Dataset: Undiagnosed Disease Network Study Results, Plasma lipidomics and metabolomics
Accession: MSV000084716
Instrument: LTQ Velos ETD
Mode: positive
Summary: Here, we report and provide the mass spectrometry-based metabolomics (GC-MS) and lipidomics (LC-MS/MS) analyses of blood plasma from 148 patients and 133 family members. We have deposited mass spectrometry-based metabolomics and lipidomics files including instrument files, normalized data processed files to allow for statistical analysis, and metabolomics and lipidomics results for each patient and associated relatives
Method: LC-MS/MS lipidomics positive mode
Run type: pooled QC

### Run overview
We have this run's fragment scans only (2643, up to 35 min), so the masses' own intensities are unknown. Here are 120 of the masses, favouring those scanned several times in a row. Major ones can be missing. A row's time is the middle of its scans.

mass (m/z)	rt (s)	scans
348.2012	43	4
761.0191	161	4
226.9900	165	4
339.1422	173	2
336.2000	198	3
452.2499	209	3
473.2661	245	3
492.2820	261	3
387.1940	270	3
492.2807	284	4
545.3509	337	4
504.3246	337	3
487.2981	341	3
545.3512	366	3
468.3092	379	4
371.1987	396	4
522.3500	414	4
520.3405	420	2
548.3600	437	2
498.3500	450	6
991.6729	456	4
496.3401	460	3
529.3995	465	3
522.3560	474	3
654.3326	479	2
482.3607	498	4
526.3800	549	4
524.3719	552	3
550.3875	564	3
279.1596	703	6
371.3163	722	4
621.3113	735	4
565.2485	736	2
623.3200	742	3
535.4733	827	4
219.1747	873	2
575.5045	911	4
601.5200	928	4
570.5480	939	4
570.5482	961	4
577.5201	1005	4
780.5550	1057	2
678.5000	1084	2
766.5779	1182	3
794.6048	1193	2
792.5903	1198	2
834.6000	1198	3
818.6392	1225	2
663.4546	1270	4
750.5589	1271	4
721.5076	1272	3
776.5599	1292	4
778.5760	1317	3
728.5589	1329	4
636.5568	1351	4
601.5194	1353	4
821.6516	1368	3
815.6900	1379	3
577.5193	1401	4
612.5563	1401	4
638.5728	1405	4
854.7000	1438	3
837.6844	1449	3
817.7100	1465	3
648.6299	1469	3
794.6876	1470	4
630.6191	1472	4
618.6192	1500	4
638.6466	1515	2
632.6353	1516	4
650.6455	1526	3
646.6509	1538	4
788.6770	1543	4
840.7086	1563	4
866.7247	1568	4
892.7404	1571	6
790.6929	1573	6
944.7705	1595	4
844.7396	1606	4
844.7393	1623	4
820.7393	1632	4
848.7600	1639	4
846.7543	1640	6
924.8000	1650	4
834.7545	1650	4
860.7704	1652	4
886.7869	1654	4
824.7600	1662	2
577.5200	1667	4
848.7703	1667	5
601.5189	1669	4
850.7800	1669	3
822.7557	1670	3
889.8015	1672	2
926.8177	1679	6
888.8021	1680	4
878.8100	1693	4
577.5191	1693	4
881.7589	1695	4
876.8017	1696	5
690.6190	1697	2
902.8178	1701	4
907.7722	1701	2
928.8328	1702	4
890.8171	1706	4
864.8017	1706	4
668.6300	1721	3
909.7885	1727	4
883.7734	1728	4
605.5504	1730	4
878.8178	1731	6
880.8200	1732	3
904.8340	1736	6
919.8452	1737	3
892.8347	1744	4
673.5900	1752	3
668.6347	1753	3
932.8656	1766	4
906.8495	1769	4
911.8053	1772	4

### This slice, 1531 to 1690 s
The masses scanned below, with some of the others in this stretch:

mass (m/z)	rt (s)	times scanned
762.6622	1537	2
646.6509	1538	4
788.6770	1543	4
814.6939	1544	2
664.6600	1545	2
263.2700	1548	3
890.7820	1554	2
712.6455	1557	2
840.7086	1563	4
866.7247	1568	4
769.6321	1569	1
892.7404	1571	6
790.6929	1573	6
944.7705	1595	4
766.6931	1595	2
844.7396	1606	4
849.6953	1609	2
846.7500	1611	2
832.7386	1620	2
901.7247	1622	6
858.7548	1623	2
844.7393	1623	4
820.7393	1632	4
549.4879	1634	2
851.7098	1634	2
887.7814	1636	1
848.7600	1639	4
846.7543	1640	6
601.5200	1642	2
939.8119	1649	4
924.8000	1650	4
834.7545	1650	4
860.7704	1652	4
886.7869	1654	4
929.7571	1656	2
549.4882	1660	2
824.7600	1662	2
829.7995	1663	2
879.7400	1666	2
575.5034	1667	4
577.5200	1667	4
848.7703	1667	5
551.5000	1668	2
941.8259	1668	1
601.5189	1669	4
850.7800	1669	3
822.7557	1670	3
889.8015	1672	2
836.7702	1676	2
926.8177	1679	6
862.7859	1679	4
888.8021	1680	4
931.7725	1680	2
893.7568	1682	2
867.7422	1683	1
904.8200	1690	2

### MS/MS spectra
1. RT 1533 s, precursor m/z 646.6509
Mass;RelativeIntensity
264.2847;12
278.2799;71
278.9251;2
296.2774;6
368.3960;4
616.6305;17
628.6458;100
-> Best ion formula, uncertain: C43H84NO2+.

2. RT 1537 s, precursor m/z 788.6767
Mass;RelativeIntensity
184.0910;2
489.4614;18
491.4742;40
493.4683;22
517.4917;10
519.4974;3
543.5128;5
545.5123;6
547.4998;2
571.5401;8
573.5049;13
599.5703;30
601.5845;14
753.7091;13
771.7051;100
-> Best ion formula, uncertain: C49H90NO6+. A better scan would help confirm this. Some main peaks are unassigned, so the spectrum may be mixed.

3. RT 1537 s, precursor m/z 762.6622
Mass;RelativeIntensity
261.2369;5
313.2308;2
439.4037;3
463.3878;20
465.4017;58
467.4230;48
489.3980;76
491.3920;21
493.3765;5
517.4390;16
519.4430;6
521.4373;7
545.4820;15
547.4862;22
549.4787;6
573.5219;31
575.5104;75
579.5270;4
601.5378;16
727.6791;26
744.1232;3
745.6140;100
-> The ion is C47H88NO6+. A better scan would help confirm this.

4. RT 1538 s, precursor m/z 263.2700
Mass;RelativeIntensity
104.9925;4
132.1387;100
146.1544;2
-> Best ion formula, uncertain: C14H35N2O2+. (p = 0.74).
Peak assignments: 132.1387: C7H18NO+

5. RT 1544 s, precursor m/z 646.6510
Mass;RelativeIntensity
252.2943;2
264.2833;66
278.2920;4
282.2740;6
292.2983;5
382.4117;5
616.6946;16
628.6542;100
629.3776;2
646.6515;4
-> The ion is C43H84NO2+. A better scan would help confirm this. Some main peaks are unassigned, so the spectrum may be mixed.

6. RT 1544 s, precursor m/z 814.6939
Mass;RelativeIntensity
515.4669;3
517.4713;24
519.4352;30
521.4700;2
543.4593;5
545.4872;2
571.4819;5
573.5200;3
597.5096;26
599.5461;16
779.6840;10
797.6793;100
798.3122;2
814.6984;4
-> Best ion formula, uncertain: C51H92NO6+. A better scan would help confirm this.

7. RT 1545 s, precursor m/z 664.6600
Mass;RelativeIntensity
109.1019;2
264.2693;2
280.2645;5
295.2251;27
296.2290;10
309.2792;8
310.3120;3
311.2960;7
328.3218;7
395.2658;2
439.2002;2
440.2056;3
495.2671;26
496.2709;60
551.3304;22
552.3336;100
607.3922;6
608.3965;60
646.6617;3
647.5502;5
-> Best ion formula, uncertain: C43H86NO3+. Some main peaks are unassigned, so the spectrum may be mixed.

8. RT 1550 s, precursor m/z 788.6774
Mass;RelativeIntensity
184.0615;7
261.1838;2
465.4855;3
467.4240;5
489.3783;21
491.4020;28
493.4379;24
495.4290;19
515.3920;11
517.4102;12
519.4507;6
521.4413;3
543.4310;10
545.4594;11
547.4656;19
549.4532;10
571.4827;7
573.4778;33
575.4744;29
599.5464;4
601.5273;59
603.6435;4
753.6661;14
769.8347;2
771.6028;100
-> Best ion formula, uncertain: C49H90NO6+.

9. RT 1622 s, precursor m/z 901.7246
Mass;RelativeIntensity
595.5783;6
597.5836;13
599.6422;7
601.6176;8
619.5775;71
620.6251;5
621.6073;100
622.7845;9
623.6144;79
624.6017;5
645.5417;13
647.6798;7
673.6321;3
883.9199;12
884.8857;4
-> The ion is C57H98NaO6+. (p = 0.96). Class: Glycerolipids. A better scan would help confirm this.
Peak assignments: 595.5783: C40H76NaO+ | 597.5836: C38H77O4+ | 619.5775: C42H76NaO+ | 645.5417: C39H74NaO5+

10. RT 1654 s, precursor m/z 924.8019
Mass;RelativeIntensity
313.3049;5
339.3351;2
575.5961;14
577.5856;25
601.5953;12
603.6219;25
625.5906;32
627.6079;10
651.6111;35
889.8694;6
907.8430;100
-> The ion is C59H106NO6+. A better scan would help confirm this.

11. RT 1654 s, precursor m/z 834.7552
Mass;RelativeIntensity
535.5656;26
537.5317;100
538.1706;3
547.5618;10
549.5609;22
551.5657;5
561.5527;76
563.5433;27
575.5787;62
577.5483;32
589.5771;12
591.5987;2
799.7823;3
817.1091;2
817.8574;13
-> Best ion formula, uncertain: C52H100NO6+.

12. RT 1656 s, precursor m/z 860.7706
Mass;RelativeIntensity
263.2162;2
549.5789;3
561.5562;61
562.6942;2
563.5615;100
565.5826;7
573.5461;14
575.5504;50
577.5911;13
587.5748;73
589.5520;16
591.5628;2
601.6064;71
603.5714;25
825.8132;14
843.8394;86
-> Best ion formula, uncertain: C54H102NO6+.

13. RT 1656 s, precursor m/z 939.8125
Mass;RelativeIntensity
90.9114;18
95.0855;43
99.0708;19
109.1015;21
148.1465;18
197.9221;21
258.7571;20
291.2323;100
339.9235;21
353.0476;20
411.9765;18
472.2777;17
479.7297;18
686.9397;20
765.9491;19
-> Best ion formula, uncertain: C59H107N2O6+. This ion alone may not settle the call.

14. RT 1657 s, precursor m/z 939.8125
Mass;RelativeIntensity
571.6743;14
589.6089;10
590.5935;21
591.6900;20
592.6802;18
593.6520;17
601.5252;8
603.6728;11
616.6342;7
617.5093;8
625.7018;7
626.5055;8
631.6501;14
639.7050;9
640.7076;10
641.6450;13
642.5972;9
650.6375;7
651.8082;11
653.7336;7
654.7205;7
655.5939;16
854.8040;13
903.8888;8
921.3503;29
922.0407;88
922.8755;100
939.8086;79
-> Best ion formula, uncertain: C59H107N2O6+. This ion alone may not settle the call.

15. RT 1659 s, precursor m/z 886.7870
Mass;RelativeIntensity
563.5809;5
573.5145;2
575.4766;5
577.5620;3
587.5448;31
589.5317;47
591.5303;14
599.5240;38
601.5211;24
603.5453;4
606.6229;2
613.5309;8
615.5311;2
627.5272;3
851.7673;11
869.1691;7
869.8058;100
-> Best ion formula, uncertain: C56H104NO6+.

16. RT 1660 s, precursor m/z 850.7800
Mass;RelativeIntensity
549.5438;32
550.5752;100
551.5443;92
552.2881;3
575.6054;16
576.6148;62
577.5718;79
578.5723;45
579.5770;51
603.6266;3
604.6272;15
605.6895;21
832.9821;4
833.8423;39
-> Best ion formula, uncertain: C53H102NO6+. The selected precursor is its M+2 isotope peak.

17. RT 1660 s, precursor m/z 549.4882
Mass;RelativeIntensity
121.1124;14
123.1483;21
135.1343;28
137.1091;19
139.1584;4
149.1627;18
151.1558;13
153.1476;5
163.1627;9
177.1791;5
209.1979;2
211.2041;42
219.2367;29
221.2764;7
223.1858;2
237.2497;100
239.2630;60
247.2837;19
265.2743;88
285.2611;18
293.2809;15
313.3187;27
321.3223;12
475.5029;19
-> The ion is C35H65O4+. A better scan would help confirm this.

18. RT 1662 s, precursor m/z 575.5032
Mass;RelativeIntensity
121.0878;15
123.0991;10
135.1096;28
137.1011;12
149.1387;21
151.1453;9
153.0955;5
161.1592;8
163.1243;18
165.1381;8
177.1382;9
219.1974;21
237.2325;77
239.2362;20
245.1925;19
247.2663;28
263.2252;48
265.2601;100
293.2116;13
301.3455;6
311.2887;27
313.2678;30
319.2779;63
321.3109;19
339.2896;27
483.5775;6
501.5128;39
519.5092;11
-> The ion is C37H67O4+. A better scan would help confirm this.

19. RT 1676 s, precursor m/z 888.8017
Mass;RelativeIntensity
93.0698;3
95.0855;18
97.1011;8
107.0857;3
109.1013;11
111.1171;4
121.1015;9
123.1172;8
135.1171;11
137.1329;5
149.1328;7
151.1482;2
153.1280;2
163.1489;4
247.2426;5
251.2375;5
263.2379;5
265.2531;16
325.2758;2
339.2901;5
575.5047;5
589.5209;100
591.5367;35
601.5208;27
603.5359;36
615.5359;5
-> Lipid: TG 53:3 (C56H102O6, [M+NH4]+). Only the total of carbons and double bonds is known.
Peak assignments: 95.0855: C7H11+ | 97.1011: C7H13+ | 109.1013: C8H13+ | 111.1171: C8H15+ | 121.1015: C9H13+ | 123.1172: C9H15+ | 135.1171: C10H15+ | 137.1329: C10H17+ | 149.1328: C11H17+ | 247.2426: C18H31+ | 251.2375: C17H31O+ | 263.2379: C18H31O+ | 265.2531: C18H33O+ | 339.2901: C21H39O3+ | 575.5047: C37H67O4+ | 589.5209: C38H69O4+ | 591.5367: C38H71O4+ | 601.5208: C39H69O4+ | 603.5359: C39H71O4+ | 615.5359: C40H71O4+

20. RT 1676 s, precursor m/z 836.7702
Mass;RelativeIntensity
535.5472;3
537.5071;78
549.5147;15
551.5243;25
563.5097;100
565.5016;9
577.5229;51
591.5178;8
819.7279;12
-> The ion is C52H102NO6+.

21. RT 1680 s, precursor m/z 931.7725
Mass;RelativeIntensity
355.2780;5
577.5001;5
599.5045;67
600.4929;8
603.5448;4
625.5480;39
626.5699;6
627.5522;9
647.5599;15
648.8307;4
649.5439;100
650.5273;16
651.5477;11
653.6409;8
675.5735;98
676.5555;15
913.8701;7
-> Likely formula C59H104O6 ([M+Na]+, ion C59H104NaO6+). (p = 0.90). Class: Glycerolipids. A better scan would help confirm this.
Peak assignments: 577.5001: C40H65O2+ | 649.5439: C40H73O6+

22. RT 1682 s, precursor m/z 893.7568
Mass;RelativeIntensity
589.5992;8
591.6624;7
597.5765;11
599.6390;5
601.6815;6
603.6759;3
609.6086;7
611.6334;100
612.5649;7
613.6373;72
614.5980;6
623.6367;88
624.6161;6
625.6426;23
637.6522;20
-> Appears at about the same time as scan 19, and the two masses fit one molecule, C56H102O6, as [M+NH4]+ there and [M+Na]+ here. The ion is then C56H102NaO6+.
Peak assignments: 611.6334: C40H83O3+ | 623.6367: C41H83O3+ | 637.6522: C42H85O3+

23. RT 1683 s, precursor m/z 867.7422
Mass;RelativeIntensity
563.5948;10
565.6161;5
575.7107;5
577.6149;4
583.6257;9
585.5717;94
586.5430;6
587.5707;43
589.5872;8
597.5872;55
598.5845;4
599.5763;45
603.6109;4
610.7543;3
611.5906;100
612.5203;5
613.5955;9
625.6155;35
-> The ion is C54H100NaO6+. A better scan would help confirm this.

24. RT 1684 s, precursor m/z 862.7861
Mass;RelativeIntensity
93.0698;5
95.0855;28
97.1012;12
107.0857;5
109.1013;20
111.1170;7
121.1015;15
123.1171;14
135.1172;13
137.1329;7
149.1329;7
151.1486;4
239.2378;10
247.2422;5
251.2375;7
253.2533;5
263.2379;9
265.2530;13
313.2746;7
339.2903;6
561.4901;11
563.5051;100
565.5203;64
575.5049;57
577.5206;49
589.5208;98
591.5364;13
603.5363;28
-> Level 3: TG 51:2 | C54H100O6 | [M+NH4]+. Only the total of carbons and double bonds is known.
Peak assignments: 93.0698: C7H9+ | 95.0855: C7H11+ | 97.1012: C7H13+ | 107.0857: C8H11+ | 109.1013: C8H13+ | 111.1170: C8H15+ | 121.1015: C9H13+ | 123.1171: C9H15+ | 135.1172: C10H15+ | 137.1329: C10H17+ | 149.1329: C11H17+ | 151.1486: C11H19+ | 239.2378: C16H31O+ | 247.2422: C18H31+ | 251.2375: C17H31O+ | 253.2533: C17H33O+ | 263.2379: C18H31O+ | 265.2530: C18H33O+ | 313.2746: C19H37O3+ | 339.2903: C21H39O3+ | 561.4901: C36H65O4+ | 563.5051: C36H67O4+ | 565.5203: C36H69O4+ | 575.5049: C37H67O4+ | 577.5206: C37H69O4+ | 589.5208: C38H69O4+ | 591.5364: C38H71O4+ | 603.5363: C39H71O4+

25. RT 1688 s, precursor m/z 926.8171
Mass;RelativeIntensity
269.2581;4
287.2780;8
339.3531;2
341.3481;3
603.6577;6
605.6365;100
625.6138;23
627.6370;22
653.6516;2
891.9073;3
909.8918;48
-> Elutes with scan 21, and together they fit one molecule, C59H104O6, as [M+Na]+ there and [M+NH4]+ here. That would make the ion C59H108NO6+.

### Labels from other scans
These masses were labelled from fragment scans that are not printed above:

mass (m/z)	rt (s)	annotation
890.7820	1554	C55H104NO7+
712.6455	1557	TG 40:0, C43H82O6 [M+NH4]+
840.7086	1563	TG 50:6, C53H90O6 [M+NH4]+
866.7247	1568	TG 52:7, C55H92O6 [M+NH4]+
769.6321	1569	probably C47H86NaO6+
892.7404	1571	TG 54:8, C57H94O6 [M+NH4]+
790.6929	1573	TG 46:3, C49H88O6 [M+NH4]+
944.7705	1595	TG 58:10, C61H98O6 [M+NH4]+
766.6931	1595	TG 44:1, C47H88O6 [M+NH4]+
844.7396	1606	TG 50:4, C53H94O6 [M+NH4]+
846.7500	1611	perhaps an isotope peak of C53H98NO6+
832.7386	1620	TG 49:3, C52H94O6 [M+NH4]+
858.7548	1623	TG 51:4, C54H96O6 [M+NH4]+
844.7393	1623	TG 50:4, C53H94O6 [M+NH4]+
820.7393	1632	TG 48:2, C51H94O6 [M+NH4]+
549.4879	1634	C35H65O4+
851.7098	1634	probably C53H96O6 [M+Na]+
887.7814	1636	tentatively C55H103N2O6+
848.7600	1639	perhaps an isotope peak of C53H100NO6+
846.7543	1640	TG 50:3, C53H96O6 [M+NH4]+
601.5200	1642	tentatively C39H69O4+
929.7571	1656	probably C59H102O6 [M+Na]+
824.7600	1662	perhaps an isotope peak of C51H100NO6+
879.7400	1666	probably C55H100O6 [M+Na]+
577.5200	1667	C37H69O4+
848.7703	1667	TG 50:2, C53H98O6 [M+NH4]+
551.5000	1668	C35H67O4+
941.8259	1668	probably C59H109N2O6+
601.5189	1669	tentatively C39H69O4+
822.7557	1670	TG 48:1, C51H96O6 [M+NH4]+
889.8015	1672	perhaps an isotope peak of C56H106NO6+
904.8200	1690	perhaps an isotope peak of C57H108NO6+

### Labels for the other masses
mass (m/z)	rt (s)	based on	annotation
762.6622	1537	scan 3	probably C47H88NO6+
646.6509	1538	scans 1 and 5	tentatively C43H84NO2+
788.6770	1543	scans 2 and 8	tentatively C49H90NO6+ (the spectrum may be mixed)
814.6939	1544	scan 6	tentatively C51H92NO6+
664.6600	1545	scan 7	tentatively C43H86NO3+ (the spectrum may be mixed)
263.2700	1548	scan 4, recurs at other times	tentatively C14H35N2O2+ (perhaps background, or a peak's tail)
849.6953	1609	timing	probably [M+Na]+ of the molecule that gives 844.7396 (TG 50:4)
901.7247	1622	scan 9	probably C57H98NaO6+
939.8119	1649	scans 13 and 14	tentatively C59H107N2O6+
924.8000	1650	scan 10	probably C59H106NO6+
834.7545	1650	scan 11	tentatively C52H100NO6+
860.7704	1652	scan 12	tentatively C54H102NO6+
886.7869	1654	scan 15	tentatively C56H104NO6+
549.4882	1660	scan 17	probably C35H65O4+
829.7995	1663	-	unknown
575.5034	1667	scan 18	probably C37H67O4+
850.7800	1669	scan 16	perhaps an isotope peak of C53H102NO6+
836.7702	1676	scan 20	probably C52H102NO6+
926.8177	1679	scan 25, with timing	probably [M+NH4]+ of the molecule that gives 931.7725 (C59H104O6)
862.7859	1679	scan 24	TG 51:2, C54H100O6 [M+NH4]+
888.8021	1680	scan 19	TG 53:3, C56H102O6 [M+NH4]+
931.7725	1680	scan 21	probably C59H104O6 [M+Na]+
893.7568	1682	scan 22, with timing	probably [M+Na]+ of the molecule that gives 888.8021 (TG 53:3)
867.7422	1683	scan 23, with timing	probably [M+Na]+ of the molecule that gives 862.7859 (TG 51:2)

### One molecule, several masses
- At 1606 s, 2 masses probably come from one molecule, TG 50:4 (C53H94O6): 844.7396 [M+NH4]+ and 849.6953 [M+Na]+.
- At 1679 s, 2 masses probably come from one molecule, TG 51:2 (C54H100O6): 862.7859 [M+NH4]+ and 867.7422 [M+Na]+.
- At 1680 s, 2 masses probably come from one molecule, TG 53:3 (C56H102O6): 888.8021 [M+NH4]+ and 893.7568 [M+Na]+.
- At 1680 s, 2 masses probably come from one molecule, C59H104O6: 931.7725 [M+Na]+ and 926.8177 [M+NH4]+.